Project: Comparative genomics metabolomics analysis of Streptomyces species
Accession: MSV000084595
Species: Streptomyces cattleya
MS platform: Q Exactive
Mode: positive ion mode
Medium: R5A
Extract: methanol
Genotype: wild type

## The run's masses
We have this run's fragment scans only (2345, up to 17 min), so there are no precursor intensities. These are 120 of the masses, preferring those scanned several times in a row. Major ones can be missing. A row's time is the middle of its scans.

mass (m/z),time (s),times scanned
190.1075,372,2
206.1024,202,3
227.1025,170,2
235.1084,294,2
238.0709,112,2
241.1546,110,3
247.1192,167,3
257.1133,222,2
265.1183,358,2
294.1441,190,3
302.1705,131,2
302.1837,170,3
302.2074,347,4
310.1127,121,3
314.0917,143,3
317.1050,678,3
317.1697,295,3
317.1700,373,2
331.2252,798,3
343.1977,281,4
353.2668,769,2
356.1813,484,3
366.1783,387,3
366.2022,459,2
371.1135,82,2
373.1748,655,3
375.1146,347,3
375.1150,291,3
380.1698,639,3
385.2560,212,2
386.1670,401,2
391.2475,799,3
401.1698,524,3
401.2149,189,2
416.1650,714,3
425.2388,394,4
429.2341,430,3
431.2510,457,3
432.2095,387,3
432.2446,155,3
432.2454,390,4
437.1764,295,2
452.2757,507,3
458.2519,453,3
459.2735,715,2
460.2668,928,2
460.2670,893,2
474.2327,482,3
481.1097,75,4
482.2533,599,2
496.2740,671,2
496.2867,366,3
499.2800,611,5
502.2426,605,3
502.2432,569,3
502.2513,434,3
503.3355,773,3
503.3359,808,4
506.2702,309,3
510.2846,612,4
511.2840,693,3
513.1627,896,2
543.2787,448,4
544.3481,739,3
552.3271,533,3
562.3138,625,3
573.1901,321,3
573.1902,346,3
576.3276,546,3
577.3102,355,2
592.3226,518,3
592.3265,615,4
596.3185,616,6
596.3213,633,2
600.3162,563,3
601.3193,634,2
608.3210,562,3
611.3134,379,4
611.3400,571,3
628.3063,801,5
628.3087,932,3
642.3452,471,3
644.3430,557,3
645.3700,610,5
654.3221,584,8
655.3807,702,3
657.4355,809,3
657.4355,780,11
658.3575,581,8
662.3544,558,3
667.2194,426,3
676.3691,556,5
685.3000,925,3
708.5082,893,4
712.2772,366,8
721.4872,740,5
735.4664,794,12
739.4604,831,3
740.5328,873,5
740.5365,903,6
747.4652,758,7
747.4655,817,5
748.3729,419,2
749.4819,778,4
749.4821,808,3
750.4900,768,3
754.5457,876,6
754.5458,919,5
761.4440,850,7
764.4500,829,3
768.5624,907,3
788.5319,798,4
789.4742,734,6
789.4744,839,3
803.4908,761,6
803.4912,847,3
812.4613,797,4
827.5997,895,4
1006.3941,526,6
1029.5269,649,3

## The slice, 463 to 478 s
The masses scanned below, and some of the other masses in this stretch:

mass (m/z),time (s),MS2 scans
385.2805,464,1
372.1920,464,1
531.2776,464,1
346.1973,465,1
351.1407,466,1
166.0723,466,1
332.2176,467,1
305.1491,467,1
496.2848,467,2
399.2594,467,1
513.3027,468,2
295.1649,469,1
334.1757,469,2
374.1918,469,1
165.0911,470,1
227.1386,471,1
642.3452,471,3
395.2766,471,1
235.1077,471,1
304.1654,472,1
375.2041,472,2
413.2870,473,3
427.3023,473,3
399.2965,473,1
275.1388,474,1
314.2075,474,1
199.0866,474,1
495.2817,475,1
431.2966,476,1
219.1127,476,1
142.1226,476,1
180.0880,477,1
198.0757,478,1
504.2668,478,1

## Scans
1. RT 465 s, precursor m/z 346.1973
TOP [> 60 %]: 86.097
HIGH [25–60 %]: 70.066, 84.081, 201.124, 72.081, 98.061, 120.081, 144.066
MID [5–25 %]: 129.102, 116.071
Best ion formula, uncertain: C15H28N3O6+.
Peak assignments: 201.124 = C9H17N2O3+; 144.066 = C6H10NO3+; 129.102 = C6H13N2O+; 120.081 = C8H10N+; 116.071 = C5H10NO2+; 98.061 = C5H8NO+; 86.097 = C5H12N+; 84.081 = C5H10N+; 72.081 = C4H10N+; 70.066 = C4H8N+
Possible structures for C15H27N3O6 [M+H]+ (probability): Leu-Asp-Val, CC(C)CC(N)C(=O)NC(CC(=O)O)C(=O)NC(C(=O)O)C(C)C (20%); Asp-Leu-Val, CC(C)CC(NC(=O)C(N)CC(=O)O)C(=O)NC(C(=O)O)C(C)C (8%); Asp-Ile-Val, CCC(C)C(NC(=O)C(N)CC(=O)O)C(=O)NC(C(=O)O)C(C)C (7%); Ile-Asp-Val, CCC(C)C(N)C(=O)NC(CC(=O)O)C(=O)NC(C(=O)O)C(C)C (6%); none of these (59%)

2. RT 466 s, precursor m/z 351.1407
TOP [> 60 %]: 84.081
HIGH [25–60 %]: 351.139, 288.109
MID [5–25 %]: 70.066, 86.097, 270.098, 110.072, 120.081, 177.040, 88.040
Fragments with one fitting formula: 120.081 C8H10N+, 110.072 C5H8N3+, 88.040 C3H6NO2+, 86.097 C5H12N+, 84.081 C5H10N+. Formula candidates: C14H27N2O4S2+ 0.34. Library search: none.

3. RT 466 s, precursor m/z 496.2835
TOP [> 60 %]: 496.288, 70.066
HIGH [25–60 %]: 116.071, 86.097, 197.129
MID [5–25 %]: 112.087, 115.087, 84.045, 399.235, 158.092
Fragments with one fitting formula: 158.092 C6H12N3O2+, 116.071 C5H10NO2+, 115.087 C5H11N2O+, 112.087 C5H10N3+, 86.097 C5H12N+, 84.045 C4H6NO+. No confident formula. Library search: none.

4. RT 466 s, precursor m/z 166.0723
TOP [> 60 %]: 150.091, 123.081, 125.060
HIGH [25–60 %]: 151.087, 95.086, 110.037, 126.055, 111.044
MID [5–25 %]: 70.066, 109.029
Best ion formula, uncertain: C6H8N5O+. May be an in-source fragment. Some main peaks are unassigned, so the spectrum may be mixed.

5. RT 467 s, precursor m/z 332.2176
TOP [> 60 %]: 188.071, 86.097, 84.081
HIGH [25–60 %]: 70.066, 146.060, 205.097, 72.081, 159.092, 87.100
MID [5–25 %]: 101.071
The ion is C15H30N3O5+. Class: Carboxylic acids and derivatives. A better scan would help confirm this.
Peak assignments: 159.092 = C10H11N2+; 146.060 = C9H8NO+; 101.071 = C4H9N2O+; 86.097 = C5H12N+; 84.081 = C5H10N+; 72.081 = C4H10N+; 70.066 = C4H8N+

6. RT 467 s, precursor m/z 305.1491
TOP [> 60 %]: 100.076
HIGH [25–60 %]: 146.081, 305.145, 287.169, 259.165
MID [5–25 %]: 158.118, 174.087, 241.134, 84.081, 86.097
Best ion formula, uncertain: C16H21N2O4+.
Peak assignments: 241.134 = C15H17N2O+ (loss of CH2O2 + H2O); 158.118 = C8H16NO2+; 146.081 = C6H12NO3+; 100.076 = C5H10NO+; 86.097 = C5H12N+; 84.081 = C5H10N+

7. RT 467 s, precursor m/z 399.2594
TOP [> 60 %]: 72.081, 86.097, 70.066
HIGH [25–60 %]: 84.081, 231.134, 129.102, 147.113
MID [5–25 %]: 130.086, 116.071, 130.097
Ion C19H35N4O5+, likely [M+H]+ of C19H34N4O5; structure open. A better scan would help confirm this.
Peak assignments: 231.134 = C10H19N2O4+; 147.113 = C6H15N2O2+; 130.097 = C5H12N3O+; 130.086 = C6H12NO2+; 129.102 = C6H13N2O+; 116.071 = C5H10NO2+; 86.097 = C5H12N+; 84.081 = C5H10N+; 72.081 = C4H10N+; 70.066 = C4H8N+

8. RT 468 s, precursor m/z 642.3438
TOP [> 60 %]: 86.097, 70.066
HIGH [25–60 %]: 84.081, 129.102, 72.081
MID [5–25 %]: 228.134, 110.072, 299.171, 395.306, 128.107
Ion C28H48N7O10+, likely [M+H]+ of C28H47N7O10; structure open. A better scan would help confirm this.
Peak assignments: 228.134 = C10H18N3O3+; 129.102 = C6H13N2O+; 128.107 = C7H14NO+; 110.072 = C5H8N3+; 86.097 = C5H12N+; 84.081 = C5H10N+; 72.081 = C4H10N+; 70.066 = C4H8N+

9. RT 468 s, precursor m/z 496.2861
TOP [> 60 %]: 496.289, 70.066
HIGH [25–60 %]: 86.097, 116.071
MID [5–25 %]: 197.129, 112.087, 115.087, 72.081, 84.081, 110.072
Fragments with one fitting formula: 116.071 C5H10NO2+, 115.087 C5H11N2O+, 112.087 C5H10N3+, 110.072 C5H8N3+, 86.097 C5H12N+, 84.081 C5H10N+. No confident formula. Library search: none.

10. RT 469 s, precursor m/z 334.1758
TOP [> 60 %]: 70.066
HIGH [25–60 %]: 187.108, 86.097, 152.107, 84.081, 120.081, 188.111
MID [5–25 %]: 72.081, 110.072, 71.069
Best ion formula, uncertain: C17H24N3O4+.
Peak assignments: 187.108 = C8H15N2O3+; 152.107 = C9H14NO+; 120.081 = C8H10N+; 110.072 = C5H8N3+; 86.097 = C5H12N+; 84.081 = C5H10N+; 72.081 = C4H10N+; 70.066 = C4H8N+

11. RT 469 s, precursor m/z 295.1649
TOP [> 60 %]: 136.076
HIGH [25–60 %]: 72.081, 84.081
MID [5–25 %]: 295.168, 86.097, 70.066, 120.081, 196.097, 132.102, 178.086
Ion C15H23N2O4+, likely [M+H]+ of C15H22N2O4; structure open.
Peak assignments: 295.168 = C15H23N2O4+ (precursor); 196.097 = C10H14NO3+ (loss of C5H9NO); 178.086 = C10H12NO2+; 136.076 = C8H10NO+; 132.102 = C6H14NO2+; 120.081 = C8H10N+; 86.097 = C5H12N+; 84.081 = C5H10N+; 72.081 = C4H10N+; 70.066 = C4H8N+
Possible structures for C15H22N2O4 [M+H]+ (probability): COC(=O)C(Cc1ccc(O)cc1)NC(=O)C(N)C(C)C (53%); none of these (47%)

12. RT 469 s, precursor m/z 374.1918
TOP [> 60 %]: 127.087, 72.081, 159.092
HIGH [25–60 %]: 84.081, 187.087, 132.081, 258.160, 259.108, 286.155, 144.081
Fragments with one fitting formula: 159.092 C10H11N2+, 144.081 C10H10N+, 132.081 C9H10N+, 127.087 C6H11N2O+, 84.081 C5H10N+. No confident formula. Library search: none.

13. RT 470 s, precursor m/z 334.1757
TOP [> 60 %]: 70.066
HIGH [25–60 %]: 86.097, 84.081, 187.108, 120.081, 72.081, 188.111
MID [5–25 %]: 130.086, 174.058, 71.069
Best ion formula, uncertain: C17H24N3O4+.
Peak assignments: 187.108 = C8H15N2O3+; 130.086 = C6H12NO2+; 120.081 = C8H10N+; 86.097 = C5H12N+; 84.081 = C5H10N+; 72.081 = C4H10N+; 70.066 = C4H8N+

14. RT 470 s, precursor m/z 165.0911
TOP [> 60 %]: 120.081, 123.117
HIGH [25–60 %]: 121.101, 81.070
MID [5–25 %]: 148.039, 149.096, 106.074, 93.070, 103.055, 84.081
Losses from the precursor: CO2 to 121.101. Fragments with one fitting formula: 149.096 C10H13O+, 121.101 C9H13+, 120.081 C8H10N+, 103.055 C8H7+, 93.070 C7H9+, 84.081 C5H10N+, 81.070 C6H9+. No confident formula. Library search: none.

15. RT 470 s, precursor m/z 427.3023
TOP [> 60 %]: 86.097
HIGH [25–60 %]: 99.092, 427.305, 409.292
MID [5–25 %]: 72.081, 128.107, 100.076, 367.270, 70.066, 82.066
Putatively leupeptin (C20H38N6O4, [M+H]+): O=CC(CCCN=C(N)N)NC(=O)C(CC(C)C)NC(=O)C(CC(C)C)NC(C)=O Regioisomers cannot be ruled out by MS2.
Peak assignments: 427.305 = C20H39N6O4+ (precursor); 409.292 = C20H37N6O3+ (loss of H2O); 367.270 = C19H35N4O3+ (loss of CH4N2O); 128.107 = C7H14NO+; 100.076 = C5H10NO+; 99.092 = C5H11N2+; 86.097 = C5H12N+; 82.066 = C5H8N+; 70.066 = C4H8N+

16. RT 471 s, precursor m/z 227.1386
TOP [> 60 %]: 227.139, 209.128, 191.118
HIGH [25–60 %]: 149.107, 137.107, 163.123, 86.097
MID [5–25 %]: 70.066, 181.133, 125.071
Ion C11H19N2O3+, likely [M+H]+ of C11H18N2O3; structure open.
Peak assignments: 227.139 = C11H19N2O3+ (precursor); 209.128 = C11H17N2O2+ (loss of H2O); 191.118 = C11H15N2O+ (loss of 2 H2O); 181.133 = C10H17N2O+ (loss of CH2O2); 163.123 = C10H15N2+ (loss of CH2O2 + H2O); 149.107 = C9H13N2+ (loss of C2H6O3); 137.107 = C8H13N2+ (loss of C3H6O3); 125.071 = C6H9N2O+; 86.097 = C5H12N+; 70.066 = C4H8N+
Possible structures for C11H18N2O3 [M+H]+ (probability): Cc1nc(C)c(CC(O)C(O)CO)nc1C (in silico) (12%); none of these (88%)

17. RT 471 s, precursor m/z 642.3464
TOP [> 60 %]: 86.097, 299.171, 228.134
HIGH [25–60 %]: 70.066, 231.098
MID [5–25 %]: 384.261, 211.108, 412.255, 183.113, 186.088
Ion C28H48N7O10+, likely [M+H]+ of C28H47N7O10; structure open.
Peak assignments: 231.098 = C9H15N2O5+; 228.134 = C10H18N3O3+; 211.108 = C10H15N2O3+; 186.088 = C7H12N3O3+; 183.113 = C9H15N2O2+; 86.097 = C5H12N+; 70.066 = C4H8N+

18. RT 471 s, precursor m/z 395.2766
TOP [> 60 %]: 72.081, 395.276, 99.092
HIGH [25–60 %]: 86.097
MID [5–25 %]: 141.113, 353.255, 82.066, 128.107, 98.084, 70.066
Best ion formula, uncertain: C19H35N6O3+. This ion alone may not settle the call.
Peak assignments: 395.276 = C19H35N6O3+ (precursor); 353.255 = C18H33N4O3+ (loss of CH2N2); 141.113 = C6H13N4+; 128.107 = C7H14NO+; 99.092 = C5H11N2+; 86.097 = C5H12N+; 82.066 = C5H8N+; 72.081 = C4H10N+; 70.066 = C4H8N+

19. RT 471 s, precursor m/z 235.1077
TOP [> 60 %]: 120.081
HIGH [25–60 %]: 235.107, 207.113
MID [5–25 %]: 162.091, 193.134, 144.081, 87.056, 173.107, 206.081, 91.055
Tentatively CYCLO(-PHE-SER), O=C1NC(Cc2ccccc2)C(=O)NC1CO or a related isomer (C12H14N2O3, [M+H]+).
Peak assignments: 235.107 = C12H15N2O3+ (precursor); 207.113 = C11H15N2O2+ (loss of CO); 206.081 = C11H12NO3+ (loss of CH3N); 173.107 = C11H13N2+ (loss of CH2O3); 162.091 = C10H12NO+ (loss of C2H3NO2); 144.081 = C10H10N+ (loss of C2H5NO3); 120.081 = C8H10N+; 91.055 = C7H7+; 87.056 = C3H7N2O+

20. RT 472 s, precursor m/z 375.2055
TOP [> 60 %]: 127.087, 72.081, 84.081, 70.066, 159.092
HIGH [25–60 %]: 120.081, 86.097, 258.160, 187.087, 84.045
Fragments with one fitting formula: 159.092 C10H11N2+, 127.087 C6H11N2O+, 120.081 C8H10N+, 86.097 C5H12N+, 84.081 C5H10N+, 84.045 C4H6NO+. No confident formula. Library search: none.

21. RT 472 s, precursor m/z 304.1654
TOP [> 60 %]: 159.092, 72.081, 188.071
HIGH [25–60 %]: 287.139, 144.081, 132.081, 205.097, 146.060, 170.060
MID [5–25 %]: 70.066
[M+H]+ of C16H21N3O3; probably Val-trp, CC(C)C(N)C(=O)NC(Cc1c[nH]c2ccccc12)C(=O)O or a near isomer.
Peak assignments: 287.139 = C16H19N2O3+ (loss of NH3); 205.097 = C11H13N2O2+ (loss of C5H9NO); 188.071 = C11H10NO2+; 170.060 = C11H8NO+; 159.092 = C10H11N2+; 146.060 = C9H8NO+; 144.081 = C10H10N+; 132.081 = C9H10N+; 72.081 = C4H10N+; 70.066 = C4H8N+

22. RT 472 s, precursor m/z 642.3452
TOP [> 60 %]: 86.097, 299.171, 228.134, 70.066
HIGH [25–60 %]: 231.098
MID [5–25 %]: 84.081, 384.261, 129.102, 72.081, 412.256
Ion C28H48N7O10+, likely [M+H]+ of C28H47N7O10; structure open.
Peak assignments: 231.098 = C9H15N2O5+; 228.134 = C10H18N3O3+; 129.102 = C6H13N2O+; 86.097 = C5H12N+; 84.081 = C5H10N+; 72.081 = C4H10N+; 70.066 = C4H8N+

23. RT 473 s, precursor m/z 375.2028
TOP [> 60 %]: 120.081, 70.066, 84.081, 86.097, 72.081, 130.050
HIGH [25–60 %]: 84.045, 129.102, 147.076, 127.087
Tentatively CCC(C)C(NC(=O)C(N)Cc1c[nH]c2ccccc12)C(=O)NCC(=O)O or a related isomer (C19H26N4O4, [M+H]+). A better scan would help confirm this.
Peak assignments: 147.076 = C5H11N2O3+; 130.050 = C5H8NO3+; 129.102 = C6H13N2O+; 127.087 = C6H11N2O+; 120.081 = C8H10N+; 86.097 = C5H12N+; 84.081 = C5H10N+; 84.045 = C4H6NO+; 72.081 = C4H10N+; 70.066 = C4H8N+

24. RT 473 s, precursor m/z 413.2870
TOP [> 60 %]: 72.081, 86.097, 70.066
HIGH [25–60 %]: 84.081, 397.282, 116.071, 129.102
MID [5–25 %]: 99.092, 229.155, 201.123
Tentatively Leupeptin analogue LVR (or VLR), CC(=O)NC(CC(C)C)C(=O)NC(C(=O)NC(C=O)CCCN=C(N)N)C(C)C or a related isomer (C19H36N6O4, [M+H]+). A better scan would help confirm this.
Peak assignments: 229.155 = C11H21N2O3+; 201.123 = C9H17N2O3+; 129.102 = C6H13N2O+; 116.071 = C5H10NO2+; 99.092 = C5H11N2+; 86.097 = C5H12N+; 84.081 = C5H10N+; 72.081 = C4H10N+; 70.066 = C4H8N+
Possible structures for C19H36N6O4 [M+H]+ (probability): Leupeptin analogue LVR (or VLR), CC(=O)NC(CC(C)C)C(=O)NC(C(=O)NC(C=O)CCCN=C(N)N)C(C)C (15%); none of these (85%)

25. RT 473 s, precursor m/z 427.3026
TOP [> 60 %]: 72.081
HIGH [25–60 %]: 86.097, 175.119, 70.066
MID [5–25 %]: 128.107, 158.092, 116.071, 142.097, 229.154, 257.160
Ion C20H39N6O4+, likely [M+H]+ of C20H38N6O4; structure open.
Peak assignments: 257.160 = C11H21N4O3+; 229.154 = C11H21N2O3+; 175.119 = C6H15N4O2+; 158.092 = C6H12N3O2+; 142.097 = C6H12N3O+; 128.107 = C7H14NO+; 116.071 = C5H10NO2+; 86.097 = C5H12N+; 72.081 = C4H10N+; 70.066 = C4H8N+
Possible structures for C20H38N6O4 [M+H]+ (probability): leupeptin, CC(=O)NC(CC(C)C)C(=O)NC(CC(C)C)C(=O)NC(C=O)CCCNC(=N)N (13%); none of these (87%)

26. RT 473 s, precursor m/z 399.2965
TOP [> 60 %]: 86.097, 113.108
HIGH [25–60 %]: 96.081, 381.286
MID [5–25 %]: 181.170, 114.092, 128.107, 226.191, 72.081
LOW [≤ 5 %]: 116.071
Tentatively CC(=O)NC(CC(C)C)C(=O)NC(CC(C)C)C(=O)NC(C=O)CCCCN or a related isomer (C20H38N4O4, [M+H]+). Class: Carboxylic acids and derivatives.
Peak assignments: 381.286 = C20H37N4O3+ (loss of H2O); 226.191 = C12H24N3O+; 181.170 = C11H21N2+; 128.107 = C7H14NO+; 114.092 = C6H12NO+; 113.108 = C6H13N2+; 96.081 = C6H10N+; 86.097 = C5H12N+; 72.081 = C4H10N+
Possible structures for C20H38N4O4 [M+H]+ (probability): CC(=O)NC(CC(C)C)C(=O)NC(CC(C)C)C(=O)NC(C=O)CCCCN (36%); CCC(C)C(NC(=O)C(CC(C)C)NC(C)=O)C(=O)NC(C=O)CCCCN (4%); none of these (60%)

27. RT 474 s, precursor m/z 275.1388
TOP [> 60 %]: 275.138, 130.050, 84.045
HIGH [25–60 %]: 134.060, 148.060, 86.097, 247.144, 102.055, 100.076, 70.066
Best ion formula, uncertain: C15H19N2O3+. This ion alone may not settle the call.
Peak assignments: 275.138 = C15H19N2O3+ (precursor); 247.144 = C14H19N2O2+ (loss of CO); 134.060 = C8H8NO+; 130.050 = C5H8NO3+; 102.055 = C4H8NO2+; 100.076 = C5H10NO+; 86.097 = C5H12N+; 84.045 = C4H6NO+; 70.066 = C4H8N+

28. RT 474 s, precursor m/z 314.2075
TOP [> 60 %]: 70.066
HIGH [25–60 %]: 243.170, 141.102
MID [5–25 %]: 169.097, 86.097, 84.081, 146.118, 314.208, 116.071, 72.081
Ion C15H28N3O4+, likely [M+H]+ of C15H27N3O4; structure open. Class: Carboxylic acids and derivatives.
Peak assignments: 314.208 = C15H28N3O4+ (precursor); 243.170 = C12H23N2O3+ (loss of C3H5NO); 169.097 = C8H13N2O2+; 146.118 = C7H16NO2+; 141.102 = C7H13N2O+; 116.071 = C5H10NO2+; 86.097 = C5H12N+; 84.081 = C5H10N+; 72.081 = C4H10N+; 70.066 = C4H8N+
Possible structures for C15H27N3O4 [M+H]+ (probability): CCC(C)C(NC(=O)C(C)NC(=O)C1CCCN1)C(=O)OC (in silico) (16%); COC(=O)C(CC(C)C)NC(=O)C(C)NC(=O)C1CCCN1 (in silico) (5%); none of these (79%)

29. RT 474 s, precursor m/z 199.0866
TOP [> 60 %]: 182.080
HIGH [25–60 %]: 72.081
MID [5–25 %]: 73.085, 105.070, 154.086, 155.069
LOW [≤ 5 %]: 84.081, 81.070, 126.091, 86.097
The ion is C12H11N2O+. A better scan would help confirm this. Some main peaks are unassigned, so the spectrum may be mixed.

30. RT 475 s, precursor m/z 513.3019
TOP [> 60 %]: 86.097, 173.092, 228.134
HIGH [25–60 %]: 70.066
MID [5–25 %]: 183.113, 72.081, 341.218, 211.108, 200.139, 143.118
Ion C23H41N6O7+, likely [M+H]+ of C23H40N6O7; structure open. Class: Polypeptides.
Peak assignments: 341.218 = C16H29N4O4+; 228.134 = C10H18N3O3+; 211.108 = C10H15N2O3+; 200.139 = C9H18N3O2+; 183.113 = C9H15N2O2+; 173.092 = C7H13N2O3+; 143.118 = C7H15N2O+; 86.097 = C5H12N+; 72.081 = C4H10N+; 70.066 = C4H8N+

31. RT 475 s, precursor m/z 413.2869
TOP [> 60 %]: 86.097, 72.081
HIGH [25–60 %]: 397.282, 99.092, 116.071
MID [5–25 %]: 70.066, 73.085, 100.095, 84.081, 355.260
Tentatively Leupeptin analogue LVR (or VLR), CC(=O)NC(CC(C)C)C(=O)NC(C(=O)NC(C=O)CCCN=C(N)N)C(C)C or a related isomer (C19H36N6O4, [M+H]+). A better scan would help confirm this.
Peak assignments: 116.071 = C5H10NO2+; 99.092 = C5H11N2+; 86.097 = C5H12N+; 84.081 = C5H10N+; 72.081 = C4H10N+; 70.066 = C4H8N+
Possible structures for C19H36N6O4 [M+H]+ (probability): Leupeptin analogue LVR (or VLR), CC(=O)NC(CC(C)C)C(=O)NC(C(=O)NC(C=O)CCCN=C(N)N)C(C)C (16%); none of these (84%)

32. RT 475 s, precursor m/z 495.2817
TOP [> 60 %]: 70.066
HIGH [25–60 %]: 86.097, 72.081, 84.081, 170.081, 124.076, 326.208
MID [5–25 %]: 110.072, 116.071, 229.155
Ion C24H39N4O7+, likely [M+H]+ of C24H38N4O7; structure open. Class: Polypeptides. A better scan would help confirm this.
Peak assignments: 326.208 = C16H28N3O4+; 229.155 = C11H21N2O3+; 170.081 = C8H12NO3+; 124.076 = C7H10NO+; 116.071 = C5H10NO2+; 110.072 = C5H8N3+; 86.097 = C5H12N+; 84.081 = C5H10N+; 72.081 = C4H10N+; 70.066 = C4H8N+

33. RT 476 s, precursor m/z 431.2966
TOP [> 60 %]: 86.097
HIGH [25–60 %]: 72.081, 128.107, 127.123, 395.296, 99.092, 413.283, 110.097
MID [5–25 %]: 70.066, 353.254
Fragments with one fitting formula: 128.107 C7H14NO+, 127.123 C7H15N2+, 110.097 C7H12N+, 99.092 C5H11N2+, 86.097 C5H12N+. No confident formula. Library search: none.

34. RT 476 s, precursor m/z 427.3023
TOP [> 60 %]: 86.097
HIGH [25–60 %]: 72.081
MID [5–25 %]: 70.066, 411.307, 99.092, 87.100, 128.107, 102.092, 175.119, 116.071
Ion C20H39N6O4+, likely [M+H]+ of C20H38N6O4; structure open.
Peak assignments: 175.119 = C6H15N4O2+; 128.107 = C7H14NO+; 116.071 = C5H10NO2+; 102.092 = C5H12NO+; 99.092 = C5H11N2+; 86.097 = C5H12N+; 72.081 = C4H10N+; 70.066 = C4H8N+
Possible structures for C20H38N6O4 [M+H]+ (probability): leupeptin, CC(=O)NC(CC(C)C)C(=O)NC(CC(C)C)C(=O)NC(C=O)CCCNC(=N)N (13%); none of these (87%)

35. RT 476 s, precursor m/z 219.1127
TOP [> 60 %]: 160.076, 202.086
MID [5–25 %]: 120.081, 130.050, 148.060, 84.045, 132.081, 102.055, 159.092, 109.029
Ion C12H15N2O2+, likely [M+H]+ of C12H14N2O2; structure open.
Peak assignments: 202.086 = C12H12NO2+ (loss of NH3); 160.076 = C10H10NO+ (loss of C2H5NO); 159.092 = C10H11N2+ (loss of C2H4O2); 132.081 = C9H10N+ (loss of C3H5NO2); 120.081 = C8H10N+ (loss of C4H5NO2); 109.029 = C6H5O2+; 102.055 = C4H8NO2+; 84.045 = C4H6NO+

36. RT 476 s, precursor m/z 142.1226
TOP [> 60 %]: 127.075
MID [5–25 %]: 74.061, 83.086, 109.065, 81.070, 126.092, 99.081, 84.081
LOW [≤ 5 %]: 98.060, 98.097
Ion C8H16NO+, likely [M+H]+ of C8H15NO; structure open. Some main peaks are unassigned, so the spectrum may be mixed.

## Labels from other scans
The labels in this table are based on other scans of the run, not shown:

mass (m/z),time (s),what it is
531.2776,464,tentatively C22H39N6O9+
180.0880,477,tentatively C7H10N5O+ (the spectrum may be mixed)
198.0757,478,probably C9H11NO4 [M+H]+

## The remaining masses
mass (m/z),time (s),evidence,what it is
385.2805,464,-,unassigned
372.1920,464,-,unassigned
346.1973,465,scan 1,tentatively C15H28N3O6+
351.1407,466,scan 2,unassigned
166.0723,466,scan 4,tentatively C6H8N5O+ (the spectrum may be mixed)
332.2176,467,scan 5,probably C15H30N3O5+
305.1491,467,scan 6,tentatively C16H21N2O4+
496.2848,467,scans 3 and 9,unassigned
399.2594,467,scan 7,probably C19H34N4O5 [M+H]+
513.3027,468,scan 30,probably C23H40N6O7 [M+H]+
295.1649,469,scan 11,probably C15H22N2O4 [M+H]+
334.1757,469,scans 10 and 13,tentatively C17H24N3O4+
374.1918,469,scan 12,unassigned
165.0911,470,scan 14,unassigned
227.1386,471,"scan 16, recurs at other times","probably C11H18N2O3 [M+H]+ (perhaps background, or a peak's tail)"
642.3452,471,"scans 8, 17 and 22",probably C28H47N7O10 [M+H]+
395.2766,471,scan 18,tentatively C19H35N6O3+
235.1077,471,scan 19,"tentatively CYCLO(-PHE-SER) or an isomer, C12H14N2O3 [M+H]+"
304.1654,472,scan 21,"likely Val-trp or an isomer, C16H21N3O3 [M+H]+"
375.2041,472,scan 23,"tentatively CCC(C)C(NC(=O)C(N)Cc1c[nH]c2ccccc12)C(=O)NCC(=O)O or an isomer, C19H26N4O4 [M+H]+"
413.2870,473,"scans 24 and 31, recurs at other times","tentatively Leupeptin analogue LVR (or VLR) or an isomer, C19H36N6O4 [M+H]+ (perhaps background, or a peak's tail)"
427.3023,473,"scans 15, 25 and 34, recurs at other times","putatively leupeptin or an isomer, C20H38N6O4 [M+H]+ (perhaps background, or a peak's tail)"
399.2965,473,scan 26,"tentatively CC(=O)NC(CC(C)C)C(=O)NC(CC(C)C)C(=O)NC(C=O)CCCCN or an isomer, C20H38N4O4 [M+H]+"
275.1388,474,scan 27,tentatively C15H19N2O3+
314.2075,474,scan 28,probably C15H27N3O4 [M+H]+
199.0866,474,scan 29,probably C12H11N2O+ (the spectrum may be mixed)
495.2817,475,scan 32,probably C24H38N4O7 [M+H]+
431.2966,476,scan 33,unassigned
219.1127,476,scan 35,probably C12H14N2O2 [M+H]+
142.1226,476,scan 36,probably C8H15NO [M+H]+ (the spectrum may be mixed)
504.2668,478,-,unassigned